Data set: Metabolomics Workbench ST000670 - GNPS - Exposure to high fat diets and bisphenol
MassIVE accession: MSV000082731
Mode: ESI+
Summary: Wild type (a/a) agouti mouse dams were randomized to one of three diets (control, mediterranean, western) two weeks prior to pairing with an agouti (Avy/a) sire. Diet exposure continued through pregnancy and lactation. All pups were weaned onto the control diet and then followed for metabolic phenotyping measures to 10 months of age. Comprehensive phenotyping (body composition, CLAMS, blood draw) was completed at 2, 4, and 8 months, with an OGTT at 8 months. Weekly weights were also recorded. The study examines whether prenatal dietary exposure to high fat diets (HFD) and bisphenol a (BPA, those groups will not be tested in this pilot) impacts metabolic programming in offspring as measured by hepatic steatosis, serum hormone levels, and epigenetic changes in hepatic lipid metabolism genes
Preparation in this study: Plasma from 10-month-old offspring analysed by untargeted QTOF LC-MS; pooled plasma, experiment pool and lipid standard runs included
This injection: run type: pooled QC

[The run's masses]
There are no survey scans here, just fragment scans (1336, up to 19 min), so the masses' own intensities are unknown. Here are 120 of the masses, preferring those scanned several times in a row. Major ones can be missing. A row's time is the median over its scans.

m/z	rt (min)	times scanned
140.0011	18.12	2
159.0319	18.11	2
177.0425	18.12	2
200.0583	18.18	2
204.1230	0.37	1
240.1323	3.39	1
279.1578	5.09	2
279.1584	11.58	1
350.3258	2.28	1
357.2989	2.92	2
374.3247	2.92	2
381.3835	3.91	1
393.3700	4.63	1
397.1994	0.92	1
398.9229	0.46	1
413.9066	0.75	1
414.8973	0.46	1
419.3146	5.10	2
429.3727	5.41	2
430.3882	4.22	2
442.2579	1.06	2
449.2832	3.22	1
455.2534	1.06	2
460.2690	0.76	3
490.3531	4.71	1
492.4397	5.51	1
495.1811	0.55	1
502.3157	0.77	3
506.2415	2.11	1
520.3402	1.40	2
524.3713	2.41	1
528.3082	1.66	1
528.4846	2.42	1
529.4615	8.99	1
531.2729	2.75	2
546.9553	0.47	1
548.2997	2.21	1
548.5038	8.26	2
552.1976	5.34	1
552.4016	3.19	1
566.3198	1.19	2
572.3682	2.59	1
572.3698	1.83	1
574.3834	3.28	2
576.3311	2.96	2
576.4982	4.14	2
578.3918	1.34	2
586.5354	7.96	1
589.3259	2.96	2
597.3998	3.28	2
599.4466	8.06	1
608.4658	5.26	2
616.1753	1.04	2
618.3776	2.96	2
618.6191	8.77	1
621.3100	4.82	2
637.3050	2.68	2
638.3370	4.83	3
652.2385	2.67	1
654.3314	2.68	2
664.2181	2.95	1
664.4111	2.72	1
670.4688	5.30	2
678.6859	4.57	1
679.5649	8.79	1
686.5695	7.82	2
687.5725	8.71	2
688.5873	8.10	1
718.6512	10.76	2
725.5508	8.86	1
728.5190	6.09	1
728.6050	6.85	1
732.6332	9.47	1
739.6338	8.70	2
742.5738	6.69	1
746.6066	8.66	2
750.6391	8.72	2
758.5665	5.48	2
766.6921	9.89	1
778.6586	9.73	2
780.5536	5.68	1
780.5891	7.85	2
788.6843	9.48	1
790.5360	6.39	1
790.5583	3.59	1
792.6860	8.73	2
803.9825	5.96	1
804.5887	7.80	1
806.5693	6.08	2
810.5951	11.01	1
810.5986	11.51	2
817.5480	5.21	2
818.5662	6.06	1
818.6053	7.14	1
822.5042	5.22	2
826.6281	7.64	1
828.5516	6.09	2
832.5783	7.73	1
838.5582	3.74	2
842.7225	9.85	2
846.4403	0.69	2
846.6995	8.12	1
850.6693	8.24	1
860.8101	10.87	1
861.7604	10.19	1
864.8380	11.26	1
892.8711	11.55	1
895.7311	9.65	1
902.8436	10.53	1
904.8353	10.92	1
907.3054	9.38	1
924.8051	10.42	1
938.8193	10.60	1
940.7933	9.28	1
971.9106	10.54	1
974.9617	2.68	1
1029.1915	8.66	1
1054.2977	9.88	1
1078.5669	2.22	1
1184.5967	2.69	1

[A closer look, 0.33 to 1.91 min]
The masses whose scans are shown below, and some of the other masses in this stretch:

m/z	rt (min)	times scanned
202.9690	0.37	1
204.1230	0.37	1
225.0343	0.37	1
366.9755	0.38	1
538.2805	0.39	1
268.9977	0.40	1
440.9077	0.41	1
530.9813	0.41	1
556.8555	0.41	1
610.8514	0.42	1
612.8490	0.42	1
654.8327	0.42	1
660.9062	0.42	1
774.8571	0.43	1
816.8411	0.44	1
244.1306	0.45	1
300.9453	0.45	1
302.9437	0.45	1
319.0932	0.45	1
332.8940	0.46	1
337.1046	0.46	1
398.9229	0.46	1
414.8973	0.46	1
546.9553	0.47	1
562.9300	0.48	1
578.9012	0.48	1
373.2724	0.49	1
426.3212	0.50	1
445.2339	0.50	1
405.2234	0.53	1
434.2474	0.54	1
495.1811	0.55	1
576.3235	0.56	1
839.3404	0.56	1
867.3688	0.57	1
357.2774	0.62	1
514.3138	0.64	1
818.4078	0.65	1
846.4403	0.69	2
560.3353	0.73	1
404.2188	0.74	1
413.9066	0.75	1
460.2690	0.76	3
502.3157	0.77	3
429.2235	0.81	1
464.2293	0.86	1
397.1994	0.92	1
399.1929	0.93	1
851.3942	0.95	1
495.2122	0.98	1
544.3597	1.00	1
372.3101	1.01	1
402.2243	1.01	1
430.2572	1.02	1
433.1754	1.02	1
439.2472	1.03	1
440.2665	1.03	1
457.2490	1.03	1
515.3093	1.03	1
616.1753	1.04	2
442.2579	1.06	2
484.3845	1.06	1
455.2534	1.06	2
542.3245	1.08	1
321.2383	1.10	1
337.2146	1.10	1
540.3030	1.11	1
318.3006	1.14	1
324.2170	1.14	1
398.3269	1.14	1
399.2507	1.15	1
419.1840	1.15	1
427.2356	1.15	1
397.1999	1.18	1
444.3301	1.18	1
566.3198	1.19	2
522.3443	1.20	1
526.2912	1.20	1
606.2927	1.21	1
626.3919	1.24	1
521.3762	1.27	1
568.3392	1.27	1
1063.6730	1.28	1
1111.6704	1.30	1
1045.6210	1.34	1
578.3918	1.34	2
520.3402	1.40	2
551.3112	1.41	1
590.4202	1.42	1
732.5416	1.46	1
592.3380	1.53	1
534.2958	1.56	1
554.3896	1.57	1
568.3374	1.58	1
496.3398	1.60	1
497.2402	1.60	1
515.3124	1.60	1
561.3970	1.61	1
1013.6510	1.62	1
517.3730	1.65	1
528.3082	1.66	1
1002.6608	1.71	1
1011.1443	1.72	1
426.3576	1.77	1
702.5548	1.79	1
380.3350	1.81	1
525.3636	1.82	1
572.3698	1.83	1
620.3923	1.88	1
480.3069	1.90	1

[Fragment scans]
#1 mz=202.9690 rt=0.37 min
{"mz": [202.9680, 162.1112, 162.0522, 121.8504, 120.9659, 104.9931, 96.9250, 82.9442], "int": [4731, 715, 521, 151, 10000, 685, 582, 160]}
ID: Likely salt cluster ion: C2H6O6PNa2+. Estimated probability 0.97.

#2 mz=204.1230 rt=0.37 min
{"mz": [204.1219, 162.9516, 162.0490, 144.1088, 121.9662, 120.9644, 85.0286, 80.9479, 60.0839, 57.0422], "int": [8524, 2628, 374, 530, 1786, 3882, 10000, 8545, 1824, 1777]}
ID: Tentatively Acetylcarnitine, CC(=O)OC(CC(=O)O)C[N+](C)(C)C or a related isomer (C9H18NO4, [M]+).

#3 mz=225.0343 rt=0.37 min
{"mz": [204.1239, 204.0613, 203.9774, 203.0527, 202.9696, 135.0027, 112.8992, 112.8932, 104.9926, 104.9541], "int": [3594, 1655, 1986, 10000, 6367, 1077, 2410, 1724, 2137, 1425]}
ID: Reads as inorganic or metal-containing ion. This scan alone may not settle the call. Estimated probability 0.78.

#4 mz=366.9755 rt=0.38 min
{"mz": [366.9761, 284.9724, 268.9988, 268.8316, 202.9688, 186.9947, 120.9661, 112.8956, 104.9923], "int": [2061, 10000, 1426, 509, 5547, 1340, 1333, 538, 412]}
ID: Reads as inorganic or metal-containing ion. Estimated probability 0.80.

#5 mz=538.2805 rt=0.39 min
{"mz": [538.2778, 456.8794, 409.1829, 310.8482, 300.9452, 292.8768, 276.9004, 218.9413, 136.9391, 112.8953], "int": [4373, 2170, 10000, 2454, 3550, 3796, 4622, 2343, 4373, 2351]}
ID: Tentative composition C26H45NNaO7S+. Another ion of the same compound would help confirm this. Much of the strong signal is not assigned to this ion.

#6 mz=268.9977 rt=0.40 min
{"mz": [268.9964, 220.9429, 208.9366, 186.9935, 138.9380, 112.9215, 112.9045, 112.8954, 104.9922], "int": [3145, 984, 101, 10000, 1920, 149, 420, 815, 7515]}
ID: Likely salt cluster ion: C6H9O6Na4+. Estimated probability 0.97.

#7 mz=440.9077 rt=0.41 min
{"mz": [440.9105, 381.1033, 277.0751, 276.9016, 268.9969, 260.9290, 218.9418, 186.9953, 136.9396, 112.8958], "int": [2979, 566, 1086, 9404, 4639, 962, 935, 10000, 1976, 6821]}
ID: Likely salt cluster ion: C8H12O8ClNa4K2+. Estimated probability 0.83.

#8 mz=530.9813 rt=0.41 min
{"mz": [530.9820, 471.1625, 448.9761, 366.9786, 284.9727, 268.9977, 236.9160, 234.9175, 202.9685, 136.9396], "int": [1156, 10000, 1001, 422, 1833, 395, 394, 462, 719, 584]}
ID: Reads as inorganic or metal-containing ion. Estimated probability 0.80.

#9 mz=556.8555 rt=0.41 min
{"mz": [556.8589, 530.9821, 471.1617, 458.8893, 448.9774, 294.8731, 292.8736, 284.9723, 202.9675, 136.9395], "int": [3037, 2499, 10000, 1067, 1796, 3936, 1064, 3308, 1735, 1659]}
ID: Reads as inorganic or metal-containing ion. Estimated probability 0.80.

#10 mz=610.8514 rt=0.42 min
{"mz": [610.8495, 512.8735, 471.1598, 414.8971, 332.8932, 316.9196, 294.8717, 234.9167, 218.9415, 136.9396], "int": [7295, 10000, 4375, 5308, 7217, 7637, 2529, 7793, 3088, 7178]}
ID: Reads as inorganic or metal-containing ion. Estimated probability 0.80.

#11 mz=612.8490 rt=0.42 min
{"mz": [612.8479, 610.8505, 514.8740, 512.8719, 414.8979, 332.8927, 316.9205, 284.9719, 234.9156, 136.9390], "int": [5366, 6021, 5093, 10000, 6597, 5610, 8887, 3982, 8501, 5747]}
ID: Reads as inorganic or metal-containing ion. Estimated probability 0.80.

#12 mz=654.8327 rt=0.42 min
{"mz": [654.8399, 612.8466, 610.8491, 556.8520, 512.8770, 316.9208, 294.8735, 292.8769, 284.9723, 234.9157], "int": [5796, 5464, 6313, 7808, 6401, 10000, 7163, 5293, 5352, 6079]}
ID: Reads as inorganic or metal-containing ion. This scan alone may not settle the call. Estimated probability 0.78.

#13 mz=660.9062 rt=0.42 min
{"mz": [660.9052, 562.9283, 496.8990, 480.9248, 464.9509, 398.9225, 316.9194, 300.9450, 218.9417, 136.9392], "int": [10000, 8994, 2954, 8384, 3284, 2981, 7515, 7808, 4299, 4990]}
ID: Reads as inorganic or metal-containing ion. Estimated probability 0.80.

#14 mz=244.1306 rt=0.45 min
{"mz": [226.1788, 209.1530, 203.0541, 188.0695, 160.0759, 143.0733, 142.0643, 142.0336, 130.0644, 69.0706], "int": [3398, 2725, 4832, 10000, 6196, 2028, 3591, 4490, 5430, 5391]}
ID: Likely formula C15H17NO2 ([M+H]+, ion C15H18NO2+). Estimated probability 0.79.
Fragment ions:
69.0706 = C5H9+
130.0644 = C9H8N+
142.0643 = C10H8N+
143.0733 = C10H9N+•
160.0759 = C10H10NO+ (C5H8O lost)
188.0695 = C11H10NO2+ (C4H8 lost)

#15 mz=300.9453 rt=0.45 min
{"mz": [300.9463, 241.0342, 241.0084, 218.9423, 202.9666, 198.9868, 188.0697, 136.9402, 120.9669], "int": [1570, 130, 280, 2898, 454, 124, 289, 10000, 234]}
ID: Reads as inorganic or metal-containing ion. Estimated probability 0.80.

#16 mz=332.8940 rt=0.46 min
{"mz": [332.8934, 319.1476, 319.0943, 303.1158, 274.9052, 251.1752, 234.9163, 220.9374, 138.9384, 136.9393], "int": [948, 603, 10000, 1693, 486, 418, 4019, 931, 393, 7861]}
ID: Reads as inorganic or metal-containing ion. Estimated probability 0.80.

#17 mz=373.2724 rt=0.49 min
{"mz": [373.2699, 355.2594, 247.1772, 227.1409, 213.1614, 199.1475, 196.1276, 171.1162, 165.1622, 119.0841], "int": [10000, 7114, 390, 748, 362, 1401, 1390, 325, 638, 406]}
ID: The ion is C24H37O3+. This scan alone may not settle the call.

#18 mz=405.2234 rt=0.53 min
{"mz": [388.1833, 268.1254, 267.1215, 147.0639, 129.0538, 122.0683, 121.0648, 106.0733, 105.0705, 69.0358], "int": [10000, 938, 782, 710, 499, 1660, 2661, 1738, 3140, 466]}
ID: Low-mass fragments fit 105.0705 C8H9+. Candidate ion formulas, none certain: C18H33N2O8+ 0.14.

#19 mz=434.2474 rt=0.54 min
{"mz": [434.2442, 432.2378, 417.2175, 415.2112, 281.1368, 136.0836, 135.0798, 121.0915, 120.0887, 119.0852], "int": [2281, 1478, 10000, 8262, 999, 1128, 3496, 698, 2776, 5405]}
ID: Tentative composition C26H32N3O3+. This scan alone may not settle the call. Estimated probability 0.73.
Fragment ions:
119.0852 = C9H11+
135.0798 = C9H11O+
417.2175 = C26H29N2O3+ (NH3 lost)
434.2442 = C26H32N3O3+ precursor

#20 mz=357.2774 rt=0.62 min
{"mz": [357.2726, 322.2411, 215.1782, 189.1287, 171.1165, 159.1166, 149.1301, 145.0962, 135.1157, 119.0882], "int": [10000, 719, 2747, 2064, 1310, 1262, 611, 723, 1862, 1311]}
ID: Tentative composition C24H37O2+. Estimated probability 0.75.
Fragment ions:
135.1157 = C10H15+
159.1166 = C12H15+
171.1165 = C13H15+
215.1782 = C16H23+

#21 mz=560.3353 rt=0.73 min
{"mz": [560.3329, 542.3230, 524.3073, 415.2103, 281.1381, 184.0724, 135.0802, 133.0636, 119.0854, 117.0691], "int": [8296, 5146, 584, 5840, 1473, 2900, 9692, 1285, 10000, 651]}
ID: Tentative composition C28H51NO8P+. This spectrum alone may not be enough to confirm it. Estimated probability 0.55.
Fragment ions:
117.0691 = C9H9+
119.0854 = C9H11+
133.0636 = C9H9O+
135.0802 = C9H11O+
184.0724 = C5H15NO4P+
281.1381 = C15H21O5+
415.2103 = C20H34NO6P+•
542.3230 = C28H49NO7P+ (H2O lost)
560.3329 = C28H51NO8P+ precursor

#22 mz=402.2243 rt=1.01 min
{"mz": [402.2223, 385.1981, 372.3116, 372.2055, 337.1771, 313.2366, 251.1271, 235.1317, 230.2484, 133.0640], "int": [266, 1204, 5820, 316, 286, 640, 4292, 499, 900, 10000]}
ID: Tentative composition C23H32NO5+. Estimated probability 0.67.
Fragment ions:
133.0640 = C9H9O+
235.1317 = C14H19O3+
251.1271 = C14H19O4+
385.1981 = C23H29O5+ (NH3 lost)
402.2223 = C23H32NO5+ precursor

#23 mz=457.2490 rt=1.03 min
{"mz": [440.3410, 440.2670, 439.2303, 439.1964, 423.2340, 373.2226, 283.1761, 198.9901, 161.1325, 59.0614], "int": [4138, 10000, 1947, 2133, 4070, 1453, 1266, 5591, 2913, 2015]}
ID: Low-mass fragments fit 161.1325 C12H17+, 59.0614 C2H7N2+.

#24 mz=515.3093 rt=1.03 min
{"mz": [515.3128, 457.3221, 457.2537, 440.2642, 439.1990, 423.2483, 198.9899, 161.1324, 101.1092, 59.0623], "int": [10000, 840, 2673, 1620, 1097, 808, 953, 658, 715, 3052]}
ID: Low-mass fragments fit 161.1324 C12H17+.

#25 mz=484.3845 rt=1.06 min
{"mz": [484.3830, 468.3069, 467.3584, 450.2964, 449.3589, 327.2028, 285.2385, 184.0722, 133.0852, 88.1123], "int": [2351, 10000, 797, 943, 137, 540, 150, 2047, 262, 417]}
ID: Tentative composition C24H54NO8+. This scan alone may not settle the call. Much of the strong signal is not assigned to this ion.

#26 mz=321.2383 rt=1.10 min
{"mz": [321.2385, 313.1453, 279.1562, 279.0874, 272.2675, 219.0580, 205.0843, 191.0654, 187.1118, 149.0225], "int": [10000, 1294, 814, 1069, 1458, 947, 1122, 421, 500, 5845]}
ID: Tentative composition C18H34NaO3+. Another ion of the same compound would help confirm this.

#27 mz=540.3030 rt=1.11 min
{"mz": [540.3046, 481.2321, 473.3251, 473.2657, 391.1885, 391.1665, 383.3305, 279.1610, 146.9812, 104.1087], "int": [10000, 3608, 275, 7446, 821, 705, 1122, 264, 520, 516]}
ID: A weak lead: LPC 18:3, C26H48NO7P, [M+Na]+. This scan alone may not settle the call. Estimated probability 0.66.
Fragment ions:
146.9812 = C2H5NaO4P+
391.1885 = C18H32O7P+
481.2321 = C23H39NaO7P+ (C3H9N lost)
540.3046 = C26H48NNaO7P+ precursor

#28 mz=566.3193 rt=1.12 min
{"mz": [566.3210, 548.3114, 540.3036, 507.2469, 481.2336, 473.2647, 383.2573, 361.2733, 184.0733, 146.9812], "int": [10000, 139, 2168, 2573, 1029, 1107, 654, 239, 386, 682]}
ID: Likely formula C28H50NO7P ([M+Na]+, ion C28H50NNaO7P+). Estimated probability 0.90. Class: Glycerophospholipids.
Fragment ions:
146.9812 = C2H5NaO4P+
481.2336 = C23H39NaO7P+ (C5H11N lost)
507.2469 = C25H41NaO7P+ (C3H9N lost)
548.3114 = C28H48NNaO6P+ (H2O lost)
566.3210 = C28H50NNaO7P+ precursor

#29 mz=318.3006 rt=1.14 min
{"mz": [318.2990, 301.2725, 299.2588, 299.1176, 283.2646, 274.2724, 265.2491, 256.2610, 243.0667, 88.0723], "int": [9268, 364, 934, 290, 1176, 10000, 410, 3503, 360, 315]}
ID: The ion is C18H40NO3+. This scan alone may not settle the call. Estimated probability 0.98.
Fragment ions:
274.2724 = C16H36NO2+ (C2H4O lost)
283.2646 = C18H35O2+ (H2O + NH3 lost)
318.2990 = C18H40NO3+ precursor

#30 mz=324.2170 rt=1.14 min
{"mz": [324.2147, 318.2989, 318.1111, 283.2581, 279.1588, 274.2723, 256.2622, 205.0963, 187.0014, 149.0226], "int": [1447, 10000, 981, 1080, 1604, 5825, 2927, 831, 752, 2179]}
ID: Tentative composition C18H30NO4+. Much of the strong signal is not assigned to this ion.

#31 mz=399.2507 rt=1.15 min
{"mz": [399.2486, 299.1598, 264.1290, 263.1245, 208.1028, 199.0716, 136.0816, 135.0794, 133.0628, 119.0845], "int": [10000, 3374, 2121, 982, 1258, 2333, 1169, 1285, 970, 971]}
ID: Tentative composition C23H36NaO4+. Estimated probability 0.66.
Fragment ions:
119.0845 = C9H11+
133.0628 = C7H10NaO+
135.0794 = C9H11O+
199.0716 = C11H12NaO2+
263.1245 = C13H20NaO4+
299.1598 = C17H24NaO3+
399.2486 = C23H36NaO4+ precursor

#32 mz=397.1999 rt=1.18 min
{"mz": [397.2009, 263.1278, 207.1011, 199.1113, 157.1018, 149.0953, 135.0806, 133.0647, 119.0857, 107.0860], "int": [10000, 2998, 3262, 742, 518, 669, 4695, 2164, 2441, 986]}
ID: Tentative composition C24H29O5+. Estimated probability 0.58.
Fragment ions:
107.0860 = C8H11+
119.0857 = C9H11+
133.0647 = C9H9O+
135.0806 = C9H11O+
149.0953 = C10H13O+
157.1018 = C12H13+
199.1113 = C14H15O+
207.1011 = C12H15O3+
263.1278 = C15H19O4+
397.2009 = C24H29O5+ precursor
Structure candidates for C24H30O6 [M+H-H2O]+, most likely first:
Dimethyldibenzylidene sorbitol, Cc1ccc(C2OC3COC(c4ccc(C)c(C)c4)OC3C(C(O)CO)O2)cc1C, p=10%
Cc1cc(C)cc(C2OC3COC(c4cc(C)cc(C)c4)OC3C(C(O)CO)O2)c1, p=3%
other, p=87%

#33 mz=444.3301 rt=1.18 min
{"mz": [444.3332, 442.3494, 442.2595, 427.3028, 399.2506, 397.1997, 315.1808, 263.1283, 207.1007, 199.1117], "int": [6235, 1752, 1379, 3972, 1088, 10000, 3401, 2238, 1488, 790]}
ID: Tentative composition C24H46NO6+. This scan alone may not settle the call. Much of the strong signal is not assigned to this ion.

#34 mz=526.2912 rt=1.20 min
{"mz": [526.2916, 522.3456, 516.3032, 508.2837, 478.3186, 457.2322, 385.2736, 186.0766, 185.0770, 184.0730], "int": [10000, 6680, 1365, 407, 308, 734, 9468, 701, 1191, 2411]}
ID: Tentative composition C27H45NO7P+. This scan alone may not settle the call. Estimated probability 0.75.
Fragment ions:
184.0730 = C5H15NO4P+
385.2736 = C25H37O3+
457.2322 = C23H38O7P+ (C4H7N lost)
508.2837 = C27H43NO6P+ (H2O lost)
526.2916 = C27H45NO7P+ precursor

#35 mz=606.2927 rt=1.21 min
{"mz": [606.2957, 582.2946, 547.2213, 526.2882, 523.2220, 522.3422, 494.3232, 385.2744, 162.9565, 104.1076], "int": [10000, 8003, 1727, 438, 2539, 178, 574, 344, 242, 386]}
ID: Losses from the precursor: C3H9N to 547.2213. Candidate ion formulas, none certain: C30H50KNO7P+ 0.27.

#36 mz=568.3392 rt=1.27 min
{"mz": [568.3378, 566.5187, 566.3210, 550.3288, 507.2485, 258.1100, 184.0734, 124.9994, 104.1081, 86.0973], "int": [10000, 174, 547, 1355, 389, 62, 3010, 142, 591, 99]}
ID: [M+H]+ of LPC 22:6, C30H50NO7P (rule-based lipid annotation). Double-bond position and branching are not determined.
Fragment ions:
104.1081 = C5H14NO+
124.9994 = C2H6O4P+
184.0734 = C5H15NO4P+
550.3288 = C30H49NO6P+ (H2O lost)
568.3378 = C30H51NO7P+ precursor

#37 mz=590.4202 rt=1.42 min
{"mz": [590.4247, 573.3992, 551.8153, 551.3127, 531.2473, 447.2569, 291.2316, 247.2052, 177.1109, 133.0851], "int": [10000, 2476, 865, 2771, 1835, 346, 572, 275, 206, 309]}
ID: The ion is C31H60NO9+.

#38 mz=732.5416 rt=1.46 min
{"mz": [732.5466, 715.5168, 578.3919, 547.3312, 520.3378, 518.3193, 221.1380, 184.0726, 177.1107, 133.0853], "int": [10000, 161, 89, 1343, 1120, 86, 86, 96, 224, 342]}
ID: Tentative composition C36H78NO13+. This scan alone may not settle the call. Estimated probability 0.74.
Fragment ions:
133.0853 = C6H13O3+
177.1107 = C8H17O4+
221.1380 = C10H21O5+
518.3193 = C22H48NO12+
547.3312 = C24H51O13+
715.5168 = C36H75O13+ (NH3 lost)
732.5466 = C36H78NO13+ precursor
Structure candidates for C36H74O13 [M+NH4]+, most likely first:
CCCCCCCCCCCCOCCOCCOCCOCCOCCOCCOCCOCCOCCOCCOCCOCCO, p=22%
CCCCCCCCCCC(C)OCCOCCOCCOCCOCCOCCOCCOCCOCCOCCOCCOCCO (in silico), p=3%
other, p=75%

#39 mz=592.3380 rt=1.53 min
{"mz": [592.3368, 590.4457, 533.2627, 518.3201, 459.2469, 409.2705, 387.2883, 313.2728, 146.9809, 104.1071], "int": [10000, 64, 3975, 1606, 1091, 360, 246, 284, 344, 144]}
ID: Likely formula C30H52NO7P ([M+Na]+, ion C30H52NNaO7P+). Estimated probability 0.92. Class: Glycerophospholipids.
Fragment ions:
146.9809 = C2H5NaO4P+
313.2728 = C19H37O3+
533.2627 = C27H43NaO7P+ (C3H9N lost)
592.3368 = C30H52NNaO7P+ precursor

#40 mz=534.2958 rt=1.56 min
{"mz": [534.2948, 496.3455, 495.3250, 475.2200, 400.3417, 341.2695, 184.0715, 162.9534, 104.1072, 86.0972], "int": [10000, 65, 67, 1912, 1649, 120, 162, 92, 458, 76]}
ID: Losses from the precursor: C3H9N to 475.2200. Low-mass fragments fit 104.1072 C5H14NO+. Often a marker: 104.1072 (choline); isomers are possible.

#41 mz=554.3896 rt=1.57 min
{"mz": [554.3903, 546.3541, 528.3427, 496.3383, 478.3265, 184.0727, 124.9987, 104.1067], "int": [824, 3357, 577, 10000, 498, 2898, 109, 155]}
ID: Tentative composition C26H57N3O7P+. This scan alone may not settle the call. Estimated probability 0.70.
Fragment ions:
478.3265 = C24H49NO6P+ (C2H8N2O lost)
496.3383 = C24H51NO7P+ (C2H6N2 lost)
554.3903 = C26H57N3O7P+ precursor

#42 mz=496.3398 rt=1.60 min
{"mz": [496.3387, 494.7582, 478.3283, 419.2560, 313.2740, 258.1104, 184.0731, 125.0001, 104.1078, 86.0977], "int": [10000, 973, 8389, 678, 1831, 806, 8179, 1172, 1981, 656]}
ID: LPC 16:0, C24H50NO7P, [M+H]+; lysophosphatidylcholine by its class-specific fragments.
Fragment ions:
104.1078 = C5H14NO+
125.0001 = C2H6O4P+
184.0731 = C5H15NO4P+
313.2740 = C19H37O3+
419.2560 = C21H40O6P+
478.3283 = C24H49NO6P+ (H2O lost)
496.3387 = C24H51NO7P+ precursor

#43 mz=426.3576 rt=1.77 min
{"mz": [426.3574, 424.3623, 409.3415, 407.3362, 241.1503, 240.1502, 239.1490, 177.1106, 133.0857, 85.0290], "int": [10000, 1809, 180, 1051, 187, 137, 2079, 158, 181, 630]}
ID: Tentative composition C25H48NO4+.

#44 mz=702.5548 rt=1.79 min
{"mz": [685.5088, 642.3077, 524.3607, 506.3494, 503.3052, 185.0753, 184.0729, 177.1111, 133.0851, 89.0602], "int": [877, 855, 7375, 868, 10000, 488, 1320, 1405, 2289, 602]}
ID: Low-mass fragments fit 89.0602 C4H9O2+. Candidate ion formulas, none certain: C39H76NO9+ 0.13.

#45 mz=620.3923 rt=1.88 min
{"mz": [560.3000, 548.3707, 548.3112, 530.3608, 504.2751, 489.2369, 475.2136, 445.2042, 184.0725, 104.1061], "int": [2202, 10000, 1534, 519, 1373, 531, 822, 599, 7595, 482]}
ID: Tentative composition C31H59NO9P+. Estimated probability 0.74. Class: Glycerophospholipids.
Fragment ions:
104.1061 = C5H14NO+
184.0725 = C5H15NO4P+
504.2751 = C24H43NO8P+
530.3608 = C28H53NO6P+ (C3H6O3 lost)
548.3112 = C27H49O9P+•
548.3707 = C28H55NO7P+ (C3H4O2 lost)

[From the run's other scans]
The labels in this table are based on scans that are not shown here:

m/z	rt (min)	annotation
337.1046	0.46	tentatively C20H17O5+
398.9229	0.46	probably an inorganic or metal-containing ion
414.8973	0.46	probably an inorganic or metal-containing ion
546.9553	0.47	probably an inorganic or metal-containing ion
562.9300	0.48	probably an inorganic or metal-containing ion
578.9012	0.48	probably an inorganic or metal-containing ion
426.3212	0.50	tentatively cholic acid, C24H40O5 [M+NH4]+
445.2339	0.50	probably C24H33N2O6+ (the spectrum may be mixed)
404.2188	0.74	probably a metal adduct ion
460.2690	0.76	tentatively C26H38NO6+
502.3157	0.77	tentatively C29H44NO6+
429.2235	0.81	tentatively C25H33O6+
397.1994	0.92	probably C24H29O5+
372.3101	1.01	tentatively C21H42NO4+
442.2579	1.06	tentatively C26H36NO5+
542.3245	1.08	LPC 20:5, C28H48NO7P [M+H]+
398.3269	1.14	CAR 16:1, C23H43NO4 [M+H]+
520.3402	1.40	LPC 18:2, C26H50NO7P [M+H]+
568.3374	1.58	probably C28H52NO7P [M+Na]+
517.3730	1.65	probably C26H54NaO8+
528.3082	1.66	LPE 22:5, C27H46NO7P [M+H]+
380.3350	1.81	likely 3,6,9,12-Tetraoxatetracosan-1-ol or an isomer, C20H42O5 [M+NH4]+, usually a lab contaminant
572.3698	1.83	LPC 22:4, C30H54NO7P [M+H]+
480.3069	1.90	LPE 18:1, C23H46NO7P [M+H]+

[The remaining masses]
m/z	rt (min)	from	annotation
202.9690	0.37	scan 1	probably a salt cluster ion
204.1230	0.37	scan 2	tentatively Acetylcarnitine or an isomer, C9H18NO4 [M]+
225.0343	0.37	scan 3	probably an inorganic or metal-containing ion
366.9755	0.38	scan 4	probably an inorganic or metal-containing ion
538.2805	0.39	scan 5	tentatively C26H45NNaO7S+ (the spectrum may be mixed)
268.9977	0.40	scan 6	probably a salt cluster ion
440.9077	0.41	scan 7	probably a salt cluster ion
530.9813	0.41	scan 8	probably an inorganic or metal-containing ion
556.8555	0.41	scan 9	probably an inorganic or metal-containing ion
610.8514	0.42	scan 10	probably an inorganic or metal-containing ion
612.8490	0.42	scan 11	probably an inorganic or metal-containing ion
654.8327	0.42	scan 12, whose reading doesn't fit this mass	not assigned
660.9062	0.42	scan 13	probably an inorganic or metal-containing ion
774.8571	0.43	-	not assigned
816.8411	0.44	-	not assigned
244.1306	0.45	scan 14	probably C15H17NO2 [M+H]+
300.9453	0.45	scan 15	probably an inorganic or metal-containing ion
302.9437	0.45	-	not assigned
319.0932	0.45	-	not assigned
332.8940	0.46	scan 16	probably an inorganic or metal-containing ion
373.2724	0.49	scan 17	probably C24H37O3+
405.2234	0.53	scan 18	not assigned
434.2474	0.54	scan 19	tentatively C26H32N3O3+
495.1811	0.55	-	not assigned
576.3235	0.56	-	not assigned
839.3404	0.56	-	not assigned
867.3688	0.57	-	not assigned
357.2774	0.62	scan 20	tentatively C24H37O2+
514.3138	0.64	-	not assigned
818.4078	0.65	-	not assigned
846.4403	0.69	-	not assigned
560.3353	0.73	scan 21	tentatively C28H51NO8P+
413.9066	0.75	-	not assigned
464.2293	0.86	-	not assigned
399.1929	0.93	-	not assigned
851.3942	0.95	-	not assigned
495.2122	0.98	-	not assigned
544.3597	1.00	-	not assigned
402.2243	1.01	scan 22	tentatively C23H32NO5+
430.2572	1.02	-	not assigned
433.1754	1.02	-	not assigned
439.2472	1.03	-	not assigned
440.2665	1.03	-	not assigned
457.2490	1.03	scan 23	not assigned
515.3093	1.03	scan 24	not assigned
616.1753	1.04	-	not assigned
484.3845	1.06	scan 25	tentatively C24H54NO8+ (the spectrum may be mixed)
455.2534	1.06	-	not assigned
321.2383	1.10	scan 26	tentatively C18H34NaO3+
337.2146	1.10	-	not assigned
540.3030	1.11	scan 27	tentatively LPC 18:3, C26H48NO7P [M+Na]+
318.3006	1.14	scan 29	probably C18H40NO3+
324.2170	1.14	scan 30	tentatively C18H30NO4+ (the spectrum may be mixed)
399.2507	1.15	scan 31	tentatively C23H36NaO4+
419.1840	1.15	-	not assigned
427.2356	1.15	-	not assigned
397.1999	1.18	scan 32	tentatively C24H29O5+
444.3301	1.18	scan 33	tentatively C24H46NO6+ (the spectrum may be mixed)
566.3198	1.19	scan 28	probably C28H50NO7P [M+Na]+
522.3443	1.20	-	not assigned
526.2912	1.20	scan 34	tentatively C27H45NO7P+
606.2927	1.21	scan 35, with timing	probably [M+K]+ of the molecule that gives 568.3392 (LPC 22:6)
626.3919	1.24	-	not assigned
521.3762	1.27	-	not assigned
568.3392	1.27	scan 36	LPC 22:6, C30H50NO7P [M+H]+
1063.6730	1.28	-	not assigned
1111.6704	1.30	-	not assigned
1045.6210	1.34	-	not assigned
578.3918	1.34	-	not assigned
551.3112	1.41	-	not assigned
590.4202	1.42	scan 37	probably C31H60NO9+
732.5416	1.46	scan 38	tentatively C36H78NO13+
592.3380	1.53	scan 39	probably C30H52NO7P [M+Na]+
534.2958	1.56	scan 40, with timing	probably [M+K]+ of the molecule that gives 496.3398 (LPC 16:0)
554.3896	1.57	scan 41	tentatively C26H57N3O7P+
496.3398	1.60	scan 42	LPC 16:0, C24H50NO7P [M+H]+
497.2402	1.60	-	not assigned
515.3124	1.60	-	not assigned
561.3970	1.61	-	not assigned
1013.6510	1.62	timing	probably [2M+Na]+ of the molecule that gives 496.3398 (LPC 16:0)
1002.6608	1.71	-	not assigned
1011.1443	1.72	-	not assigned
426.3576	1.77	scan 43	tentatively C25H48NO4+
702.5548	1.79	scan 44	not assigned
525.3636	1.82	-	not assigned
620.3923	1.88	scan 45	tentatively C31H59NO9P+

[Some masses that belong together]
- At 1.27 min, 2 masses probably come from one molecule, LPC 22:6 (C30H50NO7P): 568.3392 [M+H]+ and 606.2927 [M+K]+.
- At 1.60 min, 3 masses probably come from one molecule, LPC 16:0 (C24H50NO7P): 496.3398 [M+H]+, 534.2958 [M+K]+ and 1013.6510 [2M+Na]+.